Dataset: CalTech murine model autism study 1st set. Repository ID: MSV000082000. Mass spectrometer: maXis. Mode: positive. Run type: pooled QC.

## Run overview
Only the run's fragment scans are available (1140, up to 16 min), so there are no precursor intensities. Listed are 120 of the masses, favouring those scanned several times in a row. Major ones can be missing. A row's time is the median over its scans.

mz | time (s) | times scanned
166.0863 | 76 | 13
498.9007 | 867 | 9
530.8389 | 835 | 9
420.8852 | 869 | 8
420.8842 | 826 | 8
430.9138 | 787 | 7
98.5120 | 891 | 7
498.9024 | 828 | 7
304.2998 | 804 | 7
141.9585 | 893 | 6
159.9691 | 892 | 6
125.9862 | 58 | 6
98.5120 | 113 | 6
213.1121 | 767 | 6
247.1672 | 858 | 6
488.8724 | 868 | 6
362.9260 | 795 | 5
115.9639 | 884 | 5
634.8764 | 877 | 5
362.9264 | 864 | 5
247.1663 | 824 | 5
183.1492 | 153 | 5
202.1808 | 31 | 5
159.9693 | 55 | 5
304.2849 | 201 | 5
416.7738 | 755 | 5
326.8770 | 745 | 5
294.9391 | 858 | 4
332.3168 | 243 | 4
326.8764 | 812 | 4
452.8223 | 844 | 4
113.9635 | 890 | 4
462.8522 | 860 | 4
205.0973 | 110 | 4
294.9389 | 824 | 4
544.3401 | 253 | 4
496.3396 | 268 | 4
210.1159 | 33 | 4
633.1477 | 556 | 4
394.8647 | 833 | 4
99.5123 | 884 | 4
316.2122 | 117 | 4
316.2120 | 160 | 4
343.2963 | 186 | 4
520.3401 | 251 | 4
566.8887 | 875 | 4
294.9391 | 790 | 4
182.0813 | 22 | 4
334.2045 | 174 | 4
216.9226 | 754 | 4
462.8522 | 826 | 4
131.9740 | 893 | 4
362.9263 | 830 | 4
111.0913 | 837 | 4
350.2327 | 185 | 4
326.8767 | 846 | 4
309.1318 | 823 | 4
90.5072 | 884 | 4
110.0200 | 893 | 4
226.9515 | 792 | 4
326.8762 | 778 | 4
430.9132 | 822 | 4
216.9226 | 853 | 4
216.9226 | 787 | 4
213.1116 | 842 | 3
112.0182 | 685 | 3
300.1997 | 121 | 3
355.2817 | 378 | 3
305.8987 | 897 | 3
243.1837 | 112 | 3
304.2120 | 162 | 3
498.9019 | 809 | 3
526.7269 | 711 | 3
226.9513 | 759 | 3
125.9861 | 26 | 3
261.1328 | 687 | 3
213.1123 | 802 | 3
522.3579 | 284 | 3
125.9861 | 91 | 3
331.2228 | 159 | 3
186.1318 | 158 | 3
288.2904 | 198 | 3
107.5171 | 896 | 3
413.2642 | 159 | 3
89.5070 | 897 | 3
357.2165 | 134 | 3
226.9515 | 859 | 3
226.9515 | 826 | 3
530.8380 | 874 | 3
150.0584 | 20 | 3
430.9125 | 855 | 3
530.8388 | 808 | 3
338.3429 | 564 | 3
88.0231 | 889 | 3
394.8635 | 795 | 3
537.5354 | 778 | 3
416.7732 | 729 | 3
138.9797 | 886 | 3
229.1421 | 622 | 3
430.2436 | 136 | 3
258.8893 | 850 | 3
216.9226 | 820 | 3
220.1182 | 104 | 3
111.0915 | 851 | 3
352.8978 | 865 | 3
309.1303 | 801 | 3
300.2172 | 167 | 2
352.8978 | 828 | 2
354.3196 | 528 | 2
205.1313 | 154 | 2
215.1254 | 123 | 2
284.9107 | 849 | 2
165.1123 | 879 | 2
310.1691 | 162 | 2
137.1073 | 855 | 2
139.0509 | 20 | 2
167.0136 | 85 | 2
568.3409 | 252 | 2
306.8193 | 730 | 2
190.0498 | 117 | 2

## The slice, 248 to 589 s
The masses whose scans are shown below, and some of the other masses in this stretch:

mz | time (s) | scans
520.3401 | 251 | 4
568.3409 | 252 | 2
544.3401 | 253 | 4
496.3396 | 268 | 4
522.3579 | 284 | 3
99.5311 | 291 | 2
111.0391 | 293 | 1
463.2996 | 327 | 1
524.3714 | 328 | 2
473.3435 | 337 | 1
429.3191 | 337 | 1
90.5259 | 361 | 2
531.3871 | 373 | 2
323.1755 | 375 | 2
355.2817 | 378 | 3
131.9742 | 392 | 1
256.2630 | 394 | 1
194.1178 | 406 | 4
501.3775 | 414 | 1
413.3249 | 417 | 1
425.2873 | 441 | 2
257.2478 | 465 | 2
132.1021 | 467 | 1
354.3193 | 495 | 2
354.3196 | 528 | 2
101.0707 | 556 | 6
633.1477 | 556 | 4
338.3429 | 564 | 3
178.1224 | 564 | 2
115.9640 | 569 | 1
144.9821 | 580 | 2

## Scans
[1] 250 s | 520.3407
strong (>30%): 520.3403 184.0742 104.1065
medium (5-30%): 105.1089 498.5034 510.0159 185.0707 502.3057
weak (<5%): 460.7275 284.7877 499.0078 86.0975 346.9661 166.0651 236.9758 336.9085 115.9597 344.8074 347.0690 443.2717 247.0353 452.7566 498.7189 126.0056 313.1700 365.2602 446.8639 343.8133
Lipid: LPC 18:2 (C26H50NO7P, [M+H]+). The chain is known only by its carbons and double bonds.
Fragment ions:
520.3403 C26H51NO7P+ (precursor)
502.3057 C26H47O7P+•
247.0353 C9H12O6P+
166.0651 C12H8N+
104.1065 C5H14NO+

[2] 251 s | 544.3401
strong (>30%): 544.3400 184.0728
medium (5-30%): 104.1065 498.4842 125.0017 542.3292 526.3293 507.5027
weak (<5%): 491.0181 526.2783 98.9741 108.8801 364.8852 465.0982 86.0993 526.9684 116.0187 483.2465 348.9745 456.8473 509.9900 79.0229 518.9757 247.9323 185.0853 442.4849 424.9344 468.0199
Fragments are those of a lysophosphatidylcholine. Mass fits LPC 20:4, C28H50NO7P, as [M+H]+.
Fragment ions:
544.3400 C28H51NO7P+ (precursor)
526.3293 C28H49NO6P+ loss of H2O
184.0728 C5H15NO4P+
104.1065 C5H14NO+

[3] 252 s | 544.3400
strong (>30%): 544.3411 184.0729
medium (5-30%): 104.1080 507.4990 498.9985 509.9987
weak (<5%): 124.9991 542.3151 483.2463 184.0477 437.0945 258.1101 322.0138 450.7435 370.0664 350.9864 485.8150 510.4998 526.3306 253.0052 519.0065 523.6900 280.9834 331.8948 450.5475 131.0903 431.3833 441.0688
Fragments are those of a lysophosphatidylcholine. Mass fits LPC 20:4, C28H50NO7P, as [M+H]+.
Fragment ions:
544.3411 C28H51NO7P+ (precursor)
526.3306 C28H49NO6P+ loss of H2O
184.0729 C5H15NO4P+
124.9991 C2H6O4P+

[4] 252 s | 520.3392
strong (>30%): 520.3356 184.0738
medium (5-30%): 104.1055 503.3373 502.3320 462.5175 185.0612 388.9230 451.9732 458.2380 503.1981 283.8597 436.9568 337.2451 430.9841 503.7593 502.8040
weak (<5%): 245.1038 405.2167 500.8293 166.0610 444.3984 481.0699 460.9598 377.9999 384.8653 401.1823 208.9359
Lipid: LPC 18:2 (C26H50NO7P, [M+H]+). Double-bond position and branching are not determined.
Fragment ions:
520.3356 C26H51NO7P+ (precursor)
166.0610 C5H13NO3P+
104.1055 C5H14NO+

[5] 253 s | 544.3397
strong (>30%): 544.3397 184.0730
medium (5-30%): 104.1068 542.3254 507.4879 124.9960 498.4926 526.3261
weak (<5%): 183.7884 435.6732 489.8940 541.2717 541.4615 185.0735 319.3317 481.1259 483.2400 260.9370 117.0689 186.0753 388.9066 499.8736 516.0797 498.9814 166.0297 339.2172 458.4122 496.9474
Fragments are those of a lysophosphatidylcholine. Mass fits LPC 20:4, C28H50NO7P, as [M+H]+.
Fragment ions:
544.3397 C28H51NO7P+ (precursor)
526.3261 C28H49NO6P+ loss of H2O
184.0730 C5H15NO4P+
117.0689 C9H9+
104.1068 C5H14NO+

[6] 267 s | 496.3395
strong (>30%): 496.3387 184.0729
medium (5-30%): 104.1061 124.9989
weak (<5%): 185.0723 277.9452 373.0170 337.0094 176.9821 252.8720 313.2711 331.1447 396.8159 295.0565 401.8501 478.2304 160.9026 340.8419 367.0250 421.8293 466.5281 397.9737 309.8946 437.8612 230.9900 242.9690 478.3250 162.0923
Level 3: LPC 16:0 | C24H50NO7P | [M+H]+.
Fragment ions:
496.3387 C24H51NO7P+ (precursor)
313.2711 C19H37O3+ loss of C5H14NO4P
184.0729 C5H15NO4P+
124.9989 C2H6O4P+
104.1061 C5H14NO+

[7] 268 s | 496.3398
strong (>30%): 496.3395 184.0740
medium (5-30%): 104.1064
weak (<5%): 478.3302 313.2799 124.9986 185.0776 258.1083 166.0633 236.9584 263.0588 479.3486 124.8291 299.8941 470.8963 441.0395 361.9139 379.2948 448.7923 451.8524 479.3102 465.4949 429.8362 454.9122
Level 3: LPC 16:0 | C24H50NO7P | [M+H]+. The spectrum gives chain length, not branching or attachment site.
Fragment ions:
496.3395 C24H51NO7P+ (precursor)
478.3302 C24H49NO6P+ loss of H2O
124.9986 C2H6O4P+
104.1064 C5H14NO+

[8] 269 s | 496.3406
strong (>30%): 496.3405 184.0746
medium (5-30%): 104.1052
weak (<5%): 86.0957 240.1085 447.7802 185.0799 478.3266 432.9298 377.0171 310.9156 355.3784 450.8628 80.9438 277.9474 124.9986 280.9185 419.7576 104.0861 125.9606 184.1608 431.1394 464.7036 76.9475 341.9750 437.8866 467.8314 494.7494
Fragments are those of a lysophosphatidylcholine. Mass fits LPC 16:0, C24H50NO7P, as [M+H]+. The spectrum gives chain length, not branching or attachment site.
Fragment ions:
496.3405 C24H51NO7P+ (precursor)
86.0957 C5H12N+

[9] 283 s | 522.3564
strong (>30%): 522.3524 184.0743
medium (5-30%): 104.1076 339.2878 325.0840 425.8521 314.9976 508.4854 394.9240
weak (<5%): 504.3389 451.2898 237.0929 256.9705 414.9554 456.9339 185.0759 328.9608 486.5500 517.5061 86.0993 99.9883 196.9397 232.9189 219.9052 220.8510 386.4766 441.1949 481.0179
[M+H]+ of LPC 18:1, C26H52NO7P (rule-based lipid annotation). The chain is known only by its carbons and double bonds.
Fragment ions:
522.3524 C26H53NO7P+ (precursor)
339.2878 C21H39O3+ loss of C5H14NO4P
104.1076 C5H14NO+

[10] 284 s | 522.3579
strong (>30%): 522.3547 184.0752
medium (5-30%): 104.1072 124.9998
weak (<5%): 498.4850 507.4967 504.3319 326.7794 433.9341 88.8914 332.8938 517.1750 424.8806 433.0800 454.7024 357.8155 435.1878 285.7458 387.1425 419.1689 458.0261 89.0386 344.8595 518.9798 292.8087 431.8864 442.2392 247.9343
Tentative composition C26H53NO7P+. Confidence 0.63.
Fragment ions:
522.3547 C26H53NO7P+ (precursor)
184.0752 C12H10NO+
124.9998 C2H6O4P+
104.1072 C5H14NO+

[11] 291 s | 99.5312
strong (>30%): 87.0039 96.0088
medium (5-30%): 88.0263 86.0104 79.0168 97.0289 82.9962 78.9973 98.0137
Not annotated.

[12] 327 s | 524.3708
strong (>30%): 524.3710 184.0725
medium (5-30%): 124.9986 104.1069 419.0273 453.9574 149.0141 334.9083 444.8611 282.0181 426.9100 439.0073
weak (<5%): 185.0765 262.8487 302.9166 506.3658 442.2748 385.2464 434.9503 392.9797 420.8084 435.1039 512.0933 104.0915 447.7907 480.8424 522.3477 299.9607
Lipid: LPC 18:0 (C26H54NO7P, [M+H]+). Branching and the place of the chain on the backbone are not determined.
Fragment ions:
524.3710 C26H55NO7P+ (precursor)
184.0725 C5H15NO4P+
124.9986 C2H6O4P+
104.1069 C5H14NO+

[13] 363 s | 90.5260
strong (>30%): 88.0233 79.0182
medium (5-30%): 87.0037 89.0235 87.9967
Unknown.

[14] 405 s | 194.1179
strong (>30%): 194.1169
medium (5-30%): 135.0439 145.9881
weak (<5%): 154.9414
Composition C11H16NO2+; not identified further. Confidence 0.93.
Fragment ions:
194.1169 C11H16NO2+ (precursor)
135.0439 C8H7O2+ loss of C3H9N

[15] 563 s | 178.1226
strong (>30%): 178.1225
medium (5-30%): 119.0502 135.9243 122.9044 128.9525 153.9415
Composition C11H16NO+; not identified further.

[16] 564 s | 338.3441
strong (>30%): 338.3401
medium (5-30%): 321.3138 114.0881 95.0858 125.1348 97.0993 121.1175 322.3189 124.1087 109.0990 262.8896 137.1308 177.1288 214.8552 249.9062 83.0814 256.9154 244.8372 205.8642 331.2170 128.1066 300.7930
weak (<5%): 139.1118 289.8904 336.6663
Composition C22H44NO+; not identified further. This scan alone may not settle the call.

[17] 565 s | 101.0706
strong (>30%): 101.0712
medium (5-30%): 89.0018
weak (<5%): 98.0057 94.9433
Tentative composition C4H9N2O+. This scan alone may not settle the call.

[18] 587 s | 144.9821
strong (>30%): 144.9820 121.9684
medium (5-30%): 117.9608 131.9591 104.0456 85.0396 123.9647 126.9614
Likely inorganic or metal-containing ion. Confidence 0.80.

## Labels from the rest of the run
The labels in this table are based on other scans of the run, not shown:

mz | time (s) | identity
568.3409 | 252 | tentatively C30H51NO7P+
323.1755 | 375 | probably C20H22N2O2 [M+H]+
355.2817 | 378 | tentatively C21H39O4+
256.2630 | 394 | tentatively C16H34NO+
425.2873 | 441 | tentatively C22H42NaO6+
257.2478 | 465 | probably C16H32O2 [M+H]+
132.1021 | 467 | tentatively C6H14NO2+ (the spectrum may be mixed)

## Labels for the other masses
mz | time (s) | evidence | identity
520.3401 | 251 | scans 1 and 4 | LPC 18:2, C26H50NO7P [M+H]+
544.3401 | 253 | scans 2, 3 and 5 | LPC 20:4, C28H50NO7P [M+H]+
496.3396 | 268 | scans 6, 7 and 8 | LPC 16:0, C24H50NO7P [M+H]+
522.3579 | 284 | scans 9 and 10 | LPC 18:1, C26H52NO7P [M+H]+
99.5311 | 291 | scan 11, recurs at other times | no label (perhaps background, or a peak's tail)
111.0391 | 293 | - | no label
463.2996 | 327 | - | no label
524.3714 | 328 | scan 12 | LPC 18:0, C26H54NO7P [M+H]+
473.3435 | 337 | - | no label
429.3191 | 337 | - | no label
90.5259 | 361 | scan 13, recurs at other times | no label (perhaps background, or a peak's tail)
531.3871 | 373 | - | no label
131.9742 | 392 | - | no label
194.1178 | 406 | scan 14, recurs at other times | C11H16NO2+ (perhaps background, or a peak's tail)
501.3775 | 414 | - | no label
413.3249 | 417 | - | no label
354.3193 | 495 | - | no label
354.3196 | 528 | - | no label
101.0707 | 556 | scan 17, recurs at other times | tentatively C4H9N2O+ (perhaps background, or a peak's tail)
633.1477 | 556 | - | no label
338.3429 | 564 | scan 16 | probably C22H44NO+
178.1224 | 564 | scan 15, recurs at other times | probably C11H16NO+ (perhaps background, or a peak's tail)
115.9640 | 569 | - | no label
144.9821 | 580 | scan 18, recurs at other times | probably an inorganic or metal-containing ion (perhaps background, or a peak's tail)